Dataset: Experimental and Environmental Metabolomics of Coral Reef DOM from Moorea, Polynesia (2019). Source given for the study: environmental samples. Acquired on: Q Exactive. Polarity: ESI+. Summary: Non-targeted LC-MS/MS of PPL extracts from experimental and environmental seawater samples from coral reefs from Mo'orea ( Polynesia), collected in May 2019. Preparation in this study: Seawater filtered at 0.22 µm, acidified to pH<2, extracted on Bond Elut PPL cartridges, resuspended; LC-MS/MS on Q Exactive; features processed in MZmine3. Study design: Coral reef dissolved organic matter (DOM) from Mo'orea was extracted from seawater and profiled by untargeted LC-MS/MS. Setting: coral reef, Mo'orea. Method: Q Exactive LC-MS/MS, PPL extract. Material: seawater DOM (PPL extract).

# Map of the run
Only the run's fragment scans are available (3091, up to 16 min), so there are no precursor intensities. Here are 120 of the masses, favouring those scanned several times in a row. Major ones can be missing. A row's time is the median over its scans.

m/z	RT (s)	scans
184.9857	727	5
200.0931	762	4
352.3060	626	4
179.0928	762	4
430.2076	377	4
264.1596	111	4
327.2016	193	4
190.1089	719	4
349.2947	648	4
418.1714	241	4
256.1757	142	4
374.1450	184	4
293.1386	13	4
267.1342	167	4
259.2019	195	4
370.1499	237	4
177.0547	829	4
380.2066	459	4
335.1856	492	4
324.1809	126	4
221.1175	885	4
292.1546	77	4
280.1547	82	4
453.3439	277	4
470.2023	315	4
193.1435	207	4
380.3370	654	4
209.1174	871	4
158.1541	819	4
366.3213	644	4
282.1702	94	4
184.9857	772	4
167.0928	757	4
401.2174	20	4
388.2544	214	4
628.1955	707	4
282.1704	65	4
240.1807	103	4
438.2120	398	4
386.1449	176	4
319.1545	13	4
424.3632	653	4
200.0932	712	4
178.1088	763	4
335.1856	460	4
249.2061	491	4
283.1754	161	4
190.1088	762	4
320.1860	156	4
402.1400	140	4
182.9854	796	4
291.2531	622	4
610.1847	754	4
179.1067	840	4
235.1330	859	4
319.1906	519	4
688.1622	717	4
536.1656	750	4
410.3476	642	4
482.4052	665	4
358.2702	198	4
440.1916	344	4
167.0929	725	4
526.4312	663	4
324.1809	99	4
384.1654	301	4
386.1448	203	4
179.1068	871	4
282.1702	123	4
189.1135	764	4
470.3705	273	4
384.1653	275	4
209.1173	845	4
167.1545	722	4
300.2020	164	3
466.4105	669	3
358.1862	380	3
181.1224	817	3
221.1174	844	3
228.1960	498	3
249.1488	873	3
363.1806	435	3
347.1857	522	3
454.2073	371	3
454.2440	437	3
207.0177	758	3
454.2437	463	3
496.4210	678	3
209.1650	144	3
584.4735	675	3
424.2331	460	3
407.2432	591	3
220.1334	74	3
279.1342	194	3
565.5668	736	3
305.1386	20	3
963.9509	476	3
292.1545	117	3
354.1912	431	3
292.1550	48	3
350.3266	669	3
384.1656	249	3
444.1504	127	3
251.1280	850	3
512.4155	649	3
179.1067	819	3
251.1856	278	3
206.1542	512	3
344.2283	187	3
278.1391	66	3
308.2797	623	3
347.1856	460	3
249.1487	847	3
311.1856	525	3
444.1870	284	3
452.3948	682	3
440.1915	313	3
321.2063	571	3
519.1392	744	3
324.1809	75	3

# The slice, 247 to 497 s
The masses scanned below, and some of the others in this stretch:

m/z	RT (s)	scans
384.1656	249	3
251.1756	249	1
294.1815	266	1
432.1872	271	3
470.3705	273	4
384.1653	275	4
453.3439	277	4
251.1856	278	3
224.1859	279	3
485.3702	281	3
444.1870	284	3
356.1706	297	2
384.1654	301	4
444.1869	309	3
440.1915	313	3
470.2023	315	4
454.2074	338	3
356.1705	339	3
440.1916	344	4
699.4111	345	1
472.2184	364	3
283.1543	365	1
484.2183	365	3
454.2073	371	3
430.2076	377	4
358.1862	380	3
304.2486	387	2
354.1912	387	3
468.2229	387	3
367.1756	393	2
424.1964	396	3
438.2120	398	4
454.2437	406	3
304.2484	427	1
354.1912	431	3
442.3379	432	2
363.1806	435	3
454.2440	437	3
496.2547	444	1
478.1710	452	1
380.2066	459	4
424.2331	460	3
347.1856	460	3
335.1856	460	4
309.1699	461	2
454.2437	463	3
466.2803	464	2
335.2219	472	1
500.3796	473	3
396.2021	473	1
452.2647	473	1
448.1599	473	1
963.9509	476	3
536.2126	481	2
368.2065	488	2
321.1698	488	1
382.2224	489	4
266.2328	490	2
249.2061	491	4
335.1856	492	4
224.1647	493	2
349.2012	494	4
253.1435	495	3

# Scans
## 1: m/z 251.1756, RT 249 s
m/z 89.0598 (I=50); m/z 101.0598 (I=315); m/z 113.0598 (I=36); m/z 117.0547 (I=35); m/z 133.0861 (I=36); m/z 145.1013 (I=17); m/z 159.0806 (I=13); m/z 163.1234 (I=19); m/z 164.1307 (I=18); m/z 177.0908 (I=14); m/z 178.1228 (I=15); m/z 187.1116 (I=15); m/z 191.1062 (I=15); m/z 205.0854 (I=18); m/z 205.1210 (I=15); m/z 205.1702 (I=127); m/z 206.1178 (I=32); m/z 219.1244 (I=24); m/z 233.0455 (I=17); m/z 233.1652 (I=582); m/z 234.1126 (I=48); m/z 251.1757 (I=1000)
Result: Likely formula C14H22N2O2 ([M+H]+, ion C14H23N2O2+).
Peak assignments:
  m/z 101.0598 C5H9O2+ loss of C9H14N2
  m/z 113.0598 C6H9O2+ loss of C8H14N2
  m/z 205.1702 C13H21N2+ loss of CH2O2
  m/z 206.1178 C12H16NO2+ loss of C2H7N
  m/z 233.1652 C14H21N2O+ loss of H2O
  m/z 251.1757 precursor

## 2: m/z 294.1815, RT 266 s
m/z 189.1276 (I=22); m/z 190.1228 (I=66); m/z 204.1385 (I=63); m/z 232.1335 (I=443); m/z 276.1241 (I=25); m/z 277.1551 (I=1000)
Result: Composition C15H24N3O3+; not identified further.
Peak assignments:
  m/z 190.1228 C12H16NO+ loss of C3H8N2O2
  m/z 204.1385 C13H18NO+ loss of C2H6N2O2
  m/z 232.1335 C14H18NO2+ loss of CH6N2O
  m/z 277.1551 C15H21N2O3+ loss of NH3

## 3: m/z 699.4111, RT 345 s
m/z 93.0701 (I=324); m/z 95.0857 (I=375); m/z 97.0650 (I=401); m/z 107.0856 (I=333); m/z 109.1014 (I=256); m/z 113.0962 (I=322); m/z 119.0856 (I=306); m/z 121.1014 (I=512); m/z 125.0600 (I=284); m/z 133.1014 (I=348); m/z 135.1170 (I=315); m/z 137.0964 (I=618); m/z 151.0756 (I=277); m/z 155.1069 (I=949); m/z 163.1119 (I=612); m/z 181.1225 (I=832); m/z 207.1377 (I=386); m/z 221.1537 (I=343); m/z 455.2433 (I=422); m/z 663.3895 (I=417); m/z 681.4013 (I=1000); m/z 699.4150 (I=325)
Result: Ion formula probably C40H59O10+.
Peak assignments:
  m/z 93.0701 C7H9+
  m/z 95.0857 C7H11+
  m/z 97.0650 C6H9O+
  m/z 107.0856 C8H11+
  m/z 109.1014 C8H13+
  m/z 113.0962 C7H13O+
  m/z 119.0856 C9H11+
  m/z 121.1014 C9H13+
  m/z 125.0600 C7H9O2+
  m/z 133.1014 C10H13+
  m/z 135.1170 C10H15+
  m/z 137.0964 C9H13O+
  m/z 151.0756 C9H11O2+
  m/z 155.1069 C9H15O2+
  m/z 163.1119 C11H15O+
  m/z 181.1225 C11H17O2+
  m/z 207.1377 C13H19O2+
  m/z 221.1537 C14H21O2+
  m/z 455.2433 C27H35O6+
  m/z 663.3895 C40H55O8+ loss of 2 H2O
  m/z 681.4013 C40H57O9+ loss of H2O
  m/z 699.4150 precursor

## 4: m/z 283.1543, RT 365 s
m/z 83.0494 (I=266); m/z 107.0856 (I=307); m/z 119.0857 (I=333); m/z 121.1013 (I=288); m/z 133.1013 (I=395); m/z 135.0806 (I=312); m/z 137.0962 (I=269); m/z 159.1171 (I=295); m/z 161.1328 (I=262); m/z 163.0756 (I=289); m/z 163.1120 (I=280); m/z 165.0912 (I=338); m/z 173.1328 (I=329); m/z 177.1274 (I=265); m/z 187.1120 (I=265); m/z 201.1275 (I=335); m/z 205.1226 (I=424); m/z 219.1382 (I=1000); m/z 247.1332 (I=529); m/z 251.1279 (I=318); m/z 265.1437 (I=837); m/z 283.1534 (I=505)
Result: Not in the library, but it fragments like Damsin (C=C1C(=O)OC2C1CCC(C)C1CCC(=O)C12C) offset by +34.0055 = +H2O2. That gives C15H22O5 ([M+H]+). The formula is firmer than the structure.
Peak assignments:
  m/z 107.0856 C8H11+ loss of C7H12O5
  m/z 119.0857 C9H11+ loss of C6H12O5
  m/z 121.1013 C9H13+ loss of C6H10O5
  m/z 133.1013 C10H13+ loss of C5H10O5
  m/z 135.0806 C9H11O+ loss of C6H12O4
  m/z 137.0962 C9H13O+ loss of C6H10O4
  m/z 159.1171 C12H15+ loss of C3H8O5
  m/z 161.1328 C12H17+ loss of C3H6O5
  m/z 163.0756 C10H11O2+ loss of C5H12O3
  m/z 165.0912 C10H13O2+ loss of C5H10O3
  m/z 187.1120 C13H15O+
  m/z 205.1226 C13H17O2+ loss of C2H6O3
  m/z 219.1382 C14H19O2+ loss of CH2O2 + H2O
  m/z 247.1332 C15H19O3+ loss of 2 H2O
  m/z 265.1437 C15H21O4+ loss of H2O
  m/z 283.1534 precursor

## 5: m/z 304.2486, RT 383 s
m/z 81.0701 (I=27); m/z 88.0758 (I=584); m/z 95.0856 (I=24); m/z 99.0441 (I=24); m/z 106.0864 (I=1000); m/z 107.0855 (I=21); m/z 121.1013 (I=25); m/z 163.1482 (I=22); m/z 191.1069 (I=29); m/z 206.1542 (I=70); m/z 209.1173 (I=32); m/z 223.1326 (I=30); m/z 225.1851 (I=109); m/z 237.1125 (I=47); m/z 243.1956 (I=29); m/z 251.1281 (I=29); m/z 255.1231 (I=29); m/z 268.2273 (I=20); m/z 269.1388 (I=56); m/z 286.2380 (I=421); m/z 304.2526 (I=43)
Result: Likely formula C16H33NO4 ([M+H]+, ion C16H34NO4+). Class: Fatty Acyls.
Chance of each structure for C16H33NO4 [M+H]+:
  O=C(CCCCCCCCCCCO)N(CCO)CCO (in silico): 0.11
  O=C(CCCCCCCCCCCO)OCCNCCO (in silico): 0.03
  not listed: 0.86
Peak assignments:
  m/z 88.0758 C4H10NO+
  m/z 106.0864 C4H12NO2+ loss of C12H22O2
  m/z 206.1542 C13H20NO+
  m/z 225.1851 C14H25O2+
  m/z 286.2380 C16H32NO3+ loss of H2O

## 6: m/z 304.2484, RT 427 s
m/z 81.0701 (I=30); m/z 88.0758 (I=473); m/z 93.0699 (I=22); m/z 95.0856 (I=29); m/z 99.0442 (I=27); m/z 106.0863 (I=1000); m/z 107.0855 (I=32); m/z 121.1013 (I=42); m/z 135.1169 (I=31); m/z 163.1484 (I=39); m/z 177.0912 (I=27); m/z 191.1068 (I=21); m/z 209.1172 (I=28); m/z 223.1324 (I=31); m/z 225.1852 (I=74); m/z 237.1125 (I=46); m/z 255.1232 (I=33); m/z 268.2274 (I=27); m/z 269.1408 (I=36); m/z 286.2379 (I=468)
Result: Likely formula C16H33NO4 ([M+H]+, ion C16H34NO4+). Class: Fatty Acyls.
Chance of each structure for C16H33NO4 [M+H]+:
  O=C(CCCCCCCCCCCO)N(CCO)CCO (in silico): 0.11
  O=C(CCCCCCCCCCCO)OCCNCCO (in silico): 0.03
  not listed: 0.86
Peak assignments:
  m/z 88.0758 C4H10NO+
  m/z 106.0863 C4H12NO2+ loss of C12H22O2
  m/z 121.1013 C9H13+
  m/z 225.1852 C14H25O2+
  m/z 286.2379 C16H32NO3+ loss of H2O

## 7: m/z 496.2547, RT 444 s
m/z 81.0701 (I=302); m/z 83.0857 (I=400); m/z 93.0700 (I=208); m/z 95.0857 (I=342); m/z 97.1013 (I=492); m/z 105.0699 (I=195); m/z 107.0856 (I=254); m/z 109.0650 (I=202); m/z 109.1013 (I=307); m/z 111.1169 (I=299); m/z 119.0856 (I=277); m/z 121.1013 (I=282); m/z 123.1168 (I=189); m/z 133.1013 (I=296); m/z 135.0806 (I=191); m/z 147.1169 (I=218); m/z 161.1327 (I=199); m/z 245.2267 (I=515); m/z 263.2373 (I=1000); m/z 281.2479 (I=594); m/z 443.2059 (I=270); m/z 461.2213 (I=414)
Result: Likely formula C25H34O9 ([M+NH4]+, ion C25H38NO9+).
Peak assignments:
  m/z 81.0701 C6H9+
  m/z 83.0857 C6H11+
  m/z 93.0700 C7H9+
  m/z 95.0857 C7H11+
  m/z 97.1013 C7H13+
  m/z 105.0699 C8H9+
  m/z 107.0856 C8H11+
  m/z 109.0650 C7H9O+
  m/z 109.1013 C8H13+
  m/z 111.1169 C8H15+
  m/z 119.0856 C9H11+
  m/z 121.1013 C9H13+
  m/z 123.1168 C9H15+
  m/z 133.1013 C10H13+
  m/z 135.0806 C9H11O+
  m/z 147.1169 C11H15+
  m/z 161.1327 C12H17+
  m/z 245.2267 C18H29+
  m/z 263.2373 C18H31O+
  m/z 281.2479 C18H33O2+
  m/z 443.2059 C25H31O7+ loss of 2 H2O + NH3

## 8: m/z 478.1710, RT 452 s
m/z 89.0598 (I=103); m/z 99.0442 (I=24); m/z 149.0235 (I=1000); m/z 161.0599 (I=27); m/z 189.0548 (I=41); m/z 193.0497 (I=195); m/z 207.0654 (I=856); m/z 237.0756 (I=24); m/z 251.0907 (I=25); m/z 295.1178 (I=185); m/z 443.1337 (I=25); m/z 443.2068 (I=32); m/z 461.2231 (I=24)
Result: Likely formula C23H24O10 ([M+NH4]+, ion C23H28NO10+). Class: Carboxylic acids and derivatives.
Peak assignments:
  m/z 89.0598 C4H9O2+
  m/z 149.0235 C8H5O3+
  m/z 189.0548 C11H9O3+
  m/z 193.0497 C10H9O4+
  m/z 207.0654 C11H11O4+
  m/z 295.1178 C15H19O6+ loss of C8H9NO4

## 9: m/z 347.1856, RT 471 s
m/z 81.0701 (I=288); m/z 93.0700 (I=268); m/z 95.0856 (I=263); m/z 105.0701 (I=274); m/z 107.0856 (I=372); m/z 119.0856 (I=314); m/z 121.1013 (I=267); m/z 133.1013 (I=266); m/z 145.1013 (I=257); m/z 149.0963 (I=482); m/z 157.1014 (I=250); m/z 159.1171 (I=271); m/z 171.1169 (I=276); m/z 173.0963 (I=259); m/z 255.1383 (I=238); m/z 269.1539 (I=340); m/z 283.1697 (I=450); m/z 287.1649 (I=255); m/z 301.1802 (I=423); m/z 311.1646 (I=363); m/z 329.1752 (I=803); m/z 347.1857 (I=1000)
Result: Composition C20H27O5+; not identified further.
Peak assignments:
  m/z 81.0701 C6H9+
  m/z 93.0700 C7H9+
  m/z 95.0856 C7H11+
  m/z 105.0701 C8H9+
  m/z 107.0856 C8H11+
  m/z 119.0856 C9H11+
  m/z 121.1013 C9H13+
  m/z 133.1013 C10H13+
  m/z 145.1013 C11H13+
  m/z 149.0963 C10H13O+ loss of C10H14O4
  m/z 157.1014 C12H13+ loss of C8H14O5
  m/z 159.1171 C12H15+ loss of C8H12O5
  m/z 171.1169 C13H15+ loss of C7H12O5
  m/z 173.0963 C12H13O+ loss of C8H14O4
  m/z 255.1383 C17H19O2+ loss of C3H8O3
  m/z 269.1539 C18H21O2+ loss of C2H6O3
  m/z 283.1697 C19H23O2+ loss of CH2O2 + H2O
  m/z 287.1649 C18H23O3+ loss of C2H4O2
  m/z 301.1802 C19H25O3+ loss of CH2O2
  m/z 311.1646 C20H23O3+ loss of 2 H2O
  m/z 329.1752 C20H25O4+ loss of H2O
  m/z 347.1857 precursor

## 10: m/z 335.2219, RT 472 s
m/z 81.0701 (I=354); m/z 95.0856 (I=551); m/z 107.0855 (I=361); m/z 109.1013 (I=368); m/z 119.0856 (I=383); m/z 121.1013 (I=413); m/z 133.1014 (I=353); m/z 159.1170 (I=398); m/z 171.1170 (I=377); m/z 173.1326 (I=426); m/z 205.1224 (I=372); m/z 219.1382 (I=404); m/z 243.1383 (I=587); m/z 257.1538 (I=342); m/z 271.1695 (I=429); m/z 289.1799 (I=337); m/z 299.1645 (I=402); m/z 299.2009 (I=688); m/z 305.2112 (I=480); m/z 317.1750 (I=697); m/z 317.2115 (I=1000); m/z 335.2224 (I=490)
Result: Composition C20H31O4+; not identified further.
Peak assignments:
  m/z 81.0701 C6H9+
  m/z 95.0856 C7H11+
  m/z 107.0855 C8H11+
  m/z 109.1013 C8H13+
  m/z 119.0856 C9H11+
  m/z 121.1013 C9H13+
  m/z 133.1014 C10H13+
  m/z 159.1170 C12H15+ loss of C8H16O4
  m/z 171.1170 C13H15+ loss of C7H16O4
  m/z 173.1326 C13H17+ loss of C7H14O4
  m/z 205.1224 C13H17O2+ loss of C7H14O2
  m/z 219.1382 C14H19O2+ loss of C6H12O2
  m/z 257.1538 C17H21O2+
  m/z 271.1695 C18H23O2+
  m/z 289.1799 C18H25O3+ loss of C2H6O
  m/z 299.2009 C20H27O2+ loss of 2 H2O
  m/z 305.2112 C19H29O3+ loss of CH2O
  m/z 317.2115 C20H29O3+ loss of H2O
  m/z 335.2224 precursor

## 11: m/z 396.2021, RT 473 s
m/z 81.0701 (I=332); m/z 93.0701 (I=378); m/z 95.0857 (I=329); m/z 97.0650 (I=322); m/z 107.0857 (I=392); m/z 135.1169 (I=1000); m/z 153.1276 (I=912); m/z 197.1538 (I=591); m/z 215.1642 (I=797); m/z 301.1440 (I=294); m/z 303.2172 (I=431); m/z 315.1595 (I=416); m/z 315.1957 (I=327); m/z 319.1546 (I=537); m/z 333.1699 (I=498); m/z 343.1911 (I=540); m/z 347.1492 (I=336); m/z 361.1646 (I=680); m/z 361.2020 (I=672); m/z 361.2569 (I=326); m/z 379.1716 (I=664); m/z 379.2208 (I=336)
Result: Composition C20H30NO7+; not identified further.
Peak assignments:
  m/z 81.0701 C6H9+
  m/z 93.0701 C7H9+
  m/z 95.0857 C7H11+
  m/z 97.0650 C6H9O+
  m/z 107.0857 C8H11+
  m/z 135.1169 C10H15+
  m/z 153.1276 C10H17O+
  m/z 197.1538 C12H21O2+ loss of C8H9NO5
  m/z 215.1642 C12H23O3+ loss of C8H7NO4
  m/z 301.1440 C18H21O4+
  m/z 315.1595 C19H23O4+
  m/z 319.1546 C18H23O5+ loss of C2H7NO2
  m/z 333.1699 C19H25O5+ loss of CH5NO2
  m/z 347.1492 C19H23O6+
  m/z 361.1646 C20H25O6+ loss of H2O + NH3

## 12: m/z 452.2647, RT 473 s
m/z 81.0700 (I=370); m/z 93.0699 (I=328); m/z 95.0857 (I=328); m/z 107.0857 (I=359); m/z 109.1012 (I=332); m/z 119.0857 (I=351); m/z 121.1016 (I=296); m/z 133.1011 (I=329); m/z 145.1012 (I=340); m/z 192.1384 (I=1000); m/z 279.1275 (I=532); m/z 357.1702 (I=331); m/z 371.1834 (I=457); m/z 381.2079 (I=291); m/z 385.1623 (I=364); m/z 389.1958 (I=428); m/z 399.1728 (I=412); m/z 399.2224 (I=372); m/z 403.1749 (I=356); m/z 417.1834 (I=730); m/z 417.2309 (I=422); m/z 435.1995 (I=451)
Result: Composition C24H38NO7+; not identified further.
Peak assignments:
  m/z 81.0700 C6H9+
  m/z 93.0699 C7H9+
  m/z 95.0857 C7H11+
  m/z 107.0857 C8H11+
  m/z 109.1012 C8H13+
  m/z 119.0857 C9H11+
  m/z 121.1016 C9H13+
  m/z 133.1011 C10H13+
  m/z 145.1012 C11H13+
  m/z 192.1384 C12H18NO+
  m/z 357.1702 C21H25O5+
  m/z 389.1958 C22H29O6+

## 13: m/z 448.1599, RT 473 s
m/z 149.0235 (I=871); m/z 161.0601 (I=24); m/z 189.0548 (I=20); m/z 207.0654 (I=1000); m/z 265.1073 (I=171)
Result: Likely formula C22H22O9 ([M+NH4]+, ion C22H26NO9+).
Peak assignments:
  m/z 149.0235 C8H5O3+
  m/z 207.0654 C11H11O4+
  m/z 265.1073 C14H17O5+ loss of C8H9NO4

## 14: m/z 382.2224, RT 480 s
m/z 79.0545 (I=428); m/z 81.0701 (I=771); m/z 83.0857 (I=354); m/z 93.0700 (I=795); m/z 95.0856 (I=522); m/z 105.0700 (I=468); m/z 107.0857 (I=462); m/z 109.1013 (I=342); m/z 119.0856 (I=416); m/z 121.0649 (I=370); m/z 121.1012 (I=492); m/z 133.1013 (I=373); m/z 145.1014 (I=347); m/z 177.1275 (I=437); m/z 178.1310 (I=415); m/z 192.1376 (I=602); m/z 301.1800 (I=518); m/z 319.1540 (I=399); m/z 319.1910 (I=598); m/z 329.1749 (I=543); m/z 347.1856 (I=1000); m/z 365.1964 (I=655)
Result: Composition C20H32NO6+; not identified further.
Peak assignments:
  m/z 79.0545 C6H7+
  m/z 81.0701 C6H9+
  m/z 83.0857 C6H11+
  m/z 93.0700 C7H9+
  m/z 95.0856 C7H11+
  m/z 105.0700 C8H9+
  m/z 107.0857 C8H11+
  m/z 109.1013 C8H13+
  m/z 119.0856 C9H11+
  m/z 121.0649 C8H9O+
  m/z 121.1012 C9H13+
  m/z 133.1013 C10H13+
  m/z 145.1014 C11H13+
  m/z 177.1275 C12H17O+
  m/z 192.1376 C12H18NO+ loss of C8H14O5
  m/z 301.1800 C19H25O3+
  m/z 319.1540 C18H23O5+
  m/z 319.1910 C19H27O4+ loss of CH5NO2
  m/z 329.1749 C20H25O4+ loss of 2 H2O + NH3
  m/z 347.1856 C20H27O5+ loss of H2O + NH3
  m/z 365.1964 C20H29O6+ loss of NH3

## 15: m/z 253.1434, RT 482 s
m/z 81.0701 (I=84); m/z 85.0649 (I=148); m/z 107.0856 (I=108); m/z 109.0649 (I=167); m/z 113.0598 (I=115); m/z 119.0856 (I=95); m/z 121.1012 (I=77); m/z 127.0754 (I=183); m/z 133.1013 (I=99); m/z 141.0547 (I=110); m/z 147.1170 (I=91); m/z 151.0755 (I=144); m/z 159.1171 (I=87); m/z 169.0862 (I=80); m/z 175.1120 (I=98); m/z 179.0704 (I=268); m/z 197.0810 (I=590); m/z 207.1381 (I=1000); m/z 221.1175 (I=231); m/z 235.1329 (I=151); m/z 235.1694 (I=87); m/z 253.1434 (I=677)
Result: Likely formula C14H20O4 ([M+H]+, ion C14H21O4+).
Peak assignments:
  m/z 81.0701 C6H9+ loss of C8H12O4
  m/z 85.0649 C5H9O+ loss of C9H12O3
  m/z 107.0856 C8H11+ loss of C6H10O4
  m/z 109.0649 C7H9O+ loss of C7H12O3
  m/z 113.0598 C6H9O2+ loss of C8H12O2
  m/z 119.0856 C9H11+ loss of C5H10O4
  m/z 121.1012 C9H13+ loss of C5H8O4
  m/z 127.0754 C7H11O2+ loss of C7H10O2
  m/z 133.1013 C10H13+ loss of C4H8O4
  m/z 141.0547 C7H9O3+ loss of C7H12O
  m/z 147.1170 C11H15+ loss of C3H6O4
  m/z 151.0755 C9H11O2+ loss of C5H10O2
  m/z 159.1171 C12H15+ loss of C2H6O4
  m/z 169.0862 C9H13O3+ loss of C5H8O
  m/z 175.1120 C12H15O+ loss of C2H6O3
  m/z 179.0704 C10H11O3+ loss of C4H10O
  m/z 197.0810 C10H13O4+ loss of C4H8
  m/z 207.1381 C13H19O2+ loss of CH2O2
  m/z 221.1175 C13H17O3+ loss of CH4O
  m/z 235.1329 C14H19O3+ loss of H2O
  m/z 253.1434 precursor

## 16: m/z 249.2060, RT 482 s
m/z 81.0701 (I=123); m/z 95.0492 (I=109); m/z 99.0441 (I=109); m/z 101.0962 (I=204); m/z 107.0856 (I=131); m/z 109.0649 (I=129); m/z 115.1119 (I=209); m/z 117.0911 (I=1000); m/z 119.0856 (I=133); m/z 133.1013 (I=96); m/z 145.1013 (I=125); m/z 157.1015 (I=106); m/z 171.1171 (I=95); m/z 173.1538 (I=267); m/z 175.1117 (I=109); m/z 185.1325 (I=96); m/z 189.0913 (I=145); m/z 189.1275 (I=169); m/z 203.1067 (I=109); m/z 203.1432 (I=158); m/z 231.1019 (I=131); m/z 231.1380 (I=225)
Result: Likely formula C13H28O4 ([M+H]+, ion C13H29O4+). Class: Organooxygen compounds.
Peak assignments:
  m/z 81.0701 C6H9+
  m/z 95.0492 C6H7O+
  m/z 99.0441 C5H7O2+
  m/z 101.0962 C6H13O+ loss of C7H16O3
  m/z 107.0856 C8H11+
  m/z 109.0649 C7H9O+
  m/z 115.1119 C7H15O+ loss of C6H14O3
  m/z 117.0911 C6H13O2+ loss of C7H16O2
  m/z 119.0856 C9H11+
  m/z 133.1013 C10H13+
  m/z 173.1538 C10H21O2+ loss of C3H8O2

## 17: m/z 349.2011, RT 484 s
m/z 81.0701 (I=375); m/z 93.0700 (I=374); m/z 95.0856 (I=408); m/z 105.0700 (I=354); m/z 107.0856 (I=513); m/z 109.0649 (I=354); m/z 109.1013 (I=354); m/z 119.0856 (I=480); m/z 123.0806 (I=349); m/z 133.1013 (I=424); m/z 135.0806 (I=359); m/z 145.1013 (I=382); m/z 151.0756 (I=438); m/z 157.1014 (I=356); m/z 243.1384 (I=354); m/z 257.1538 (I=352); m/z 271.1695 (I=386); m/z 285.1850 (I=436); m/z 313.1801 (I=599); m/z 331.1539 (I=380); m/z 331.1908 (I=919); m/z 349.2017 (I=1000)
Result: Likely formula C20H28O5 ([M+H]+, ion C20H29O5+).
Peak assignments:
  m/z 81.0701 C6H9+
  m/z 93.0700 C7H9+
  m/z 95.0856 C7H11+
  m/z 105.0700 C8H9+
  m/z 107.0856 C8H11+
  m/z 109.0649 C7H9O+
  m/z 109.1013 C8H13+
  m/z 119.0856 C9H11+
  m/z 123.0806 C8H11O+
  m/z 133.1013 C10H13+
  m/z 135.0806 C9H11O+
  m/z 145.1013 C11H13+
  m/z 151.0756 C9H11O2+ loss of C11H18O3
  m/z 157.1014 C12H13+ loss of C8H16O5
  m/z 243.1384 C16H19O2+ loss of C4H10O3
  m/z 257.1538 C17H21O2+ loss of C3H8O3
  m/z 271.1695 C18H23O2+ loss of C2H6O3
  m/z 285.1850 C19H25O2+ loss of CH2O2 + H2O
  m/z 313.1801 C20H25O3+ loss of 2 H2O
  m/z 331.1908 C20H27O4+ loss of H2O
  m/z 349.2017 precursor

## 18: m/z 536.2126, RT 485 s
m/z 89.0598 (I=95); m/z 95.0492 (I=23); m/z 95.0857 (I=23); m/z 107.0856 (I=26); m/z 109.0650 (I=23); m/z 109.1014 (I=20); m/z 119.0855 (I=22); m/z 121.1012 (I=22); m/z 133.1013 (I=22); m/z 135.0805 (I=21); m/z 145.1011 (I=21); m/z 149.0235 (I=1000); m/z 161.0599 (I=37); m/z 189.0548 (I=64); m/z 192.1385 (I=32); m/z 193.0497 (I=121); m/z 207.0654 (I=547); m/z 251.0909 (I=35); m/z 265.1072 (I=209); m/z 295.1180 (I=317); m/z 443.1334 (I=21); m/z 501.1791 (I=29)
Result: Likely formula C26H30O11 ([M+NH4]+, ion C26H34NO11+).
Peak assignments:
  m/z 89.0598 C4H9O2+
  m/z 149.0235 C8H5O3+
  m/z 189.0548 C11H9O3+
  m/z 193.0497 C10H9O4+
  m/z 207.0654 C11H11O4+
  m/z 265.1072 C14H17O5+
  m/z 295.1180 C15H19O6+

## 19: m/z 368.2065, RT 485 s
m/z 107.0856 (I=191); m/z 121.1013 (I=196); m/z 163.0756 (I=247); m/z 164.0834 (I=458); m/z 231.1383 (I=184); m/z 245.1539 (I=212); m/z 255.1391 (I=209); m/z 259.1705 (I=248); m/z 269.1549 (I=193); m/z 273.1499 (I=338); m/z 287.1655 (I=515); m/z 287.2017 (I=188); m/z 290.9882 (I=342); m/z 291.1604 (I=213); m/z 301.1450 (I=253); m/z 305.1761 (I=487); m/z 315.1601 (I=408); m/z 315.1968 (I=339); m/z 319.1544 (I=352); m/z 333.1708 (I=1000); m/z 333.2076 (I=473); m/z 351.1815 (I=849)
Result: Likely formula C19H26O6 ([M+NH4]+, ion C19H30NO6+).
Peak assignments:
  m/z 107.0856 C8H11+
  m/z 121.1013 C9H13+
  m/z 163.0756 C10H11O2+
  m/z 164.0834 C10H12O2+•
  m/z 231.1383 C15H19O2+ loss of C4H11NO4
  m/z 245.1539 C16H21O2+ loss of C3H9NO4
  m/z 255.1391 C17H19O2+
  m/z 315.1601 C19H23O4+ loss of 2 H2O + NH3
  m/z 319.1544 C18H23O5+
  m/z 333.1708 C19H25O5+ loss of H2O + NH3

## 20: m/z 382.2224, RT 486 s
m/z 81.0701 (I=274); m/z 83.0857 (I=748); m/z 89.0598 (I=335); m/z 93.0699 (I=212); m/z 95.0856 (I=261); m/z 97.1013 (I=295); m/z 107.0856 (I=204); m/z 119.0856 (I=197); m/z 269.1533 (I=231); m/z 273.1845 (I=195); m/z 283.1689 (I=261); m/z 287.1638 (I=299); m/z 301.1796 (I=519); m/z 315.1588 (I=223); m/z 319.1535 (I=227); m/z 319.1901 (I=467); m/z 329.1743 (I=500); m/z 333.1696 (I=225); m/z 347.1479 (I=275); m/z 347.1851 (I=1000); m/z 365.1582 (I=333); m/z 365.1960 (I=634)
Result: Likely formula C20H28O6 ([M+NH4]+, ion C20H32NO6+).
Peak assignments:
  m/z 81.0701 C6H9+
  m/z 83.0857 C6H11+
  m/z 89.0598 C4H9O2+
  m/z 93.0699 C7H9+
  m/z 95.0856 C7H11+
  m/z 97.1013 C7H13+
  m/z 107.0856 C8H11+
  m/z 119.0856 C9H11+
  m/z 269.1533 C18H21O2+
  m/z 273.1845 C18H25O2+ loss of C2H7NO4
  m/z 283.1689 C19H23O2+
  m/z 287.1638 C18H23O3+
  m/z 301.1796 C19H25O3+
  m/z 315.1588 C19H23O4+
  m/z 319.1535 C18H23O5+
  m/z 319.1901 C19H27O4+ loss of CH5NO2
  m/z 329.1743 C20H25O4+ loss of 2 H2O + NH3
  m/z 333.1696 C19H25O5+
  m/z 347.1851 C20H27O5+ loss of H2O + NH3
  m/z 365.1960 C20H29O6+ loss of NH3

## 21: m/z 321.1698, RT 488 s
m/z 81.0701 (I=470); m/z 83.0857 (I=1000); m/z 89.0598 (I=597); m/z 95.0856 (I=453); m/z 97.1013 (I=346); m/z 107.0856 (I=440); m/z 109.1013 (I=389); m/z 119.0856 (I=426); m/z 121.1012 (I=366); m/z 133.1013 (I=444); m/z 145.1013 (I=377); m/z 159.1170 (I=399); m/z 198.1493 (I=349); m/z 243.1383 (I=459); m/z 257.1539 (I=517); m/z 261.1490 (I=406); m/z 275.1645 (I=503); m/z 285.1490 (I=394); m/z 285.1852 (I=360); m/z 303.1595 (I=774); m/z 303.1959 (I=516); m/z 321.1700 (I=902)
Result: Composition C18H25O5+; not identified further.
Peak assignments:
  m/z 81.0701 C6H9+
  m/z 83.0857 C6H11+
  m/z 95.0856 C7H11+
  m/z 97.1013 C7H13+
  m/z 107.0856 C8H11+
  m/z 109.1013 C8H13+
  m/z 119.0856 C9H11+
  m/z 121.1012 C9H13+
  m/z 133.1013 C10H13+ loss of C8H12O5
  m/z 145.1013 C11H13+ loss of C7H12O5
  m/z 159.1170 C12H15+ loss of C6H10O5
  m/z 243.1383 C16H19O2+ loss of C2H6O3
  m/z 257.1539 C17H21O2+ loss of CH2O2 + H2O
  m/z 261.1490 C16H21O3+ loss of C2H4O2
  m/z 275.1645 C17H23O3+ loss of CH2O2
  m/z 285.1490 C18H21O3+ loss of 2 H2O
  m/z 303.1595 C18H23O4+ loss of H2O
  m/z 321.1700 precursor

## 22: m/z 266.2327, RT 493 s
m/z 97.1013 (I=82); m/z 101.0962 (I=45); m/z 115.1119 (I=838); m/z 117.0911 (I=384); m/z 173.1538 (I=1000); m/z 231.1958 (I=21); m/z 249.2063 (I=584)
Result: Appears at about the same time as scan 16, and together they fit one molecule, C13H28O4, as [M+H]+ there and [M+NH4]+ here. [M+NH4]+ of C13H28O4, probably Tri(propylene glycol) butyl ether, CCCCOCC(C)OCC(C)OCC(C)O. Class: Organooxygen compounds.
Chance of each structure for C13H28O4 [M+NH4]+:
  Tri(propylene glycol) butyl ether, CCCCOCC(C)OCC(C)OCC(C)O: 0.71
  3-[3-(3-butoxypropoxy)propoxy]propan-1-ol, CCCCOCCCOCCCOCCCO: 0.08
  not listed: 0.21
Peak assignments:
  m/z 97.1013 C7H13+
  m/z 101.0962 C6H13O+
  m/z 115.1119 C7H15O+ from *C(C)COCCCC
  m/z 117.0911 C6H13O2+ from *CC(C)OCC(C)O
  m/z 173.1538 C10H21O2+ from *C(C)COC(C)COCCCC
  m/z 249.2063 C13H29O4+ loss of NH3

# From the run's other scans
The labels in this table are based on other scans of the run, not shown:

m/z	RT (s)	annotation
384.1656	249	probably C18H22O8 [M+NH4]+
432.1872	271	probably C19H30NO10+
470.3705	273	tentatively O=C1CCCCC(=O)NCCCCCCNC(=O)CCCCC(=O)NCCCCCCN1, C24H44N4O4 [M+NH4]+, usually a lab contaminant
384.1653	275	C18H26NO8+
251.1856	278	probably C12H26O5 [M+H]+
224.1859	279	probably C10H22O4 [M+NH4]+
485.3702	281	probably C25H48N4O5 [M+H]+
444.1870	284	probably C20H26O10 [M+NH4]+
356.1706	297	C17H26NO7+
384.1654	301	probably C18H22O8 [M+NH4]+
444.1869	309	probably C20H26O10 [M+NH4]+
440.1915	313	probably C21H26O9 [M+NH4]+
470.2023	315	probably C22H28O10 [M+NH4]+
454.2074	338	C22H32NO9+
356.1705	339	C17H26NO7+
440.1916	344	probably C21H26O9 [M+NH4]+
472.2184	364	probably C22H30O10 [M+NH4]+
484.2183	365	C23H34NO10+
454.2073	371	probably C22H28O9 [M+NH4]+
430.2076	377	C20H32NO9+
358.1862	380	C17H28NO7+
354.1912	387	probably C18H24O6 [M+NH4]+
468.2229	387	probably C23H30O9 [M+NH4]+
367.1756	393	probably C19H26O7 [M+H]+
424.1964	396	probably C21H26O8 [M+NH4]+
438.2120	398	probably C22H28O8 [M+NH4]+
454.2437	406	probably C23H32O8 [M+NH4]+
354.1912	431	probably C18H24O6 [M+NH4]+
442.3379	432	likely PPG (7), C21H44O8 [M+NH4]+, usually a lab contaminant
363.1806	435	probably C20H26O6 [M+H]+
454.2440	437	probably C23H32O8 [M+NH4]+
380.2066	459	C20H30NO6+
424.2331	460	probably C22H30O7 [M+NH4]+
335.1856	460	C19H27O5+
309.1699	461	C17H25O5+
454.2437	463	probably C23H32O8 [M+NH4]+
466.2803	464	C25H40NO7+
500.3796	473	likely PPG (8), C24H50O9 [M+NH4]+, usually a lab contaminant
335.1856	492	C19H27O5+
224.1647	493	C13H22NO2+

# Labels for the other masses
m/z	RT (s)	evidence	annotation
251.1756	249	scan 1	probably C14H22N2O2 [M+H]+
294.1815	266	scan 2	C15H24N3O3+
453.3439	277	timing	probably [M+H]+ of the molecule that gives 470.3705 (tentatively O=C1CCCCC(=O)NCCCCCCNC(=O)CCCCC(=O)NCCCCCCN1), usually a lab contaminant
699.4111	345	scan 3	tentatively C40H59O10+
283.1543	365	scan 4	probably C15H22O5 [M+H]+
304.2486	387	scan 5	probably C16H33NO4 [M+H]+
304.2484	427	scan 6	probably C16H33NO4 [M+H]+
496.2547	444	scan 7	probably C25H34O9 [M+NH4]+
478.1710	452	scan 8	probably C23H24O10 [M+NH4]+
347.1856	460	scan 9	C20H27O5+
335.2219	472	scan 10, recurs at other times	C20H31O4+ (perhaps background, or a peak's tail)
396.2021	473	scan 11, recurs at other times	C20H30NO7+ (perhaps background, or a peak's tail)
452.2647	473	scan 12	C24H38NO7+
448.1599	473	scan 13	probably C22H22O9 [M+NH4]+
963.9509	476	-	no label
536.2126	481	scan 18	probably C26H30O11 [M+NH4]+
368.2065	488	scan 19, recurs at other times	probably C19H26O6 [M+NH4]+ (perhaps background, or a peak's tail)
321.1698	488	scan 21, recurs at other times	C18H25O5+ (perhaps background, or a peak's tail)
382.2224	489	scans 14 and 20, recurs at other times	probably C20H28O6 [M+NH4]+ (perhaps background, or a peak's tail)
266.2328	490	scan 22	likely Tri(propylene glycol) butyl ether, C13H28O4 [M+NH4]+, usually a lab contaminant
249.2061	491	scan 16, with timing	probably [M+H]+ of the molecule that gives 266.2328 (likely Tri(propylene glycol) butyl ether), usually a lab contaminant
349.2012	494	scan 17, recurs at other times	probably C20H28O5 [M+H]+ (perhaps background, or a peak's tail)
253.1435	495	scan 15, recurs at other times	probably C14H20O4 [M+H]+ (perhaps background, or a peak's tail)

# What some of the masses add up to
- At 273 s, 2 masses probably come from one molecule, tentatively O=C1CCCCC(=O)NCCCCCCNC(=O)CCCCC(=O)NCCCCCCN1 (C24H44N4O4), usually a lab contaminant: 470.3705 [M+NH4]+ and 453.3439 [M+H]+.
- At 490 s, 2 masses probably come from one molecule, likely Tri(propylene glycol) butyl ether (C13H28O4), usually a lab contaminant: 266.2328 [M+NH4]+ and 249.2061 [M+H]+.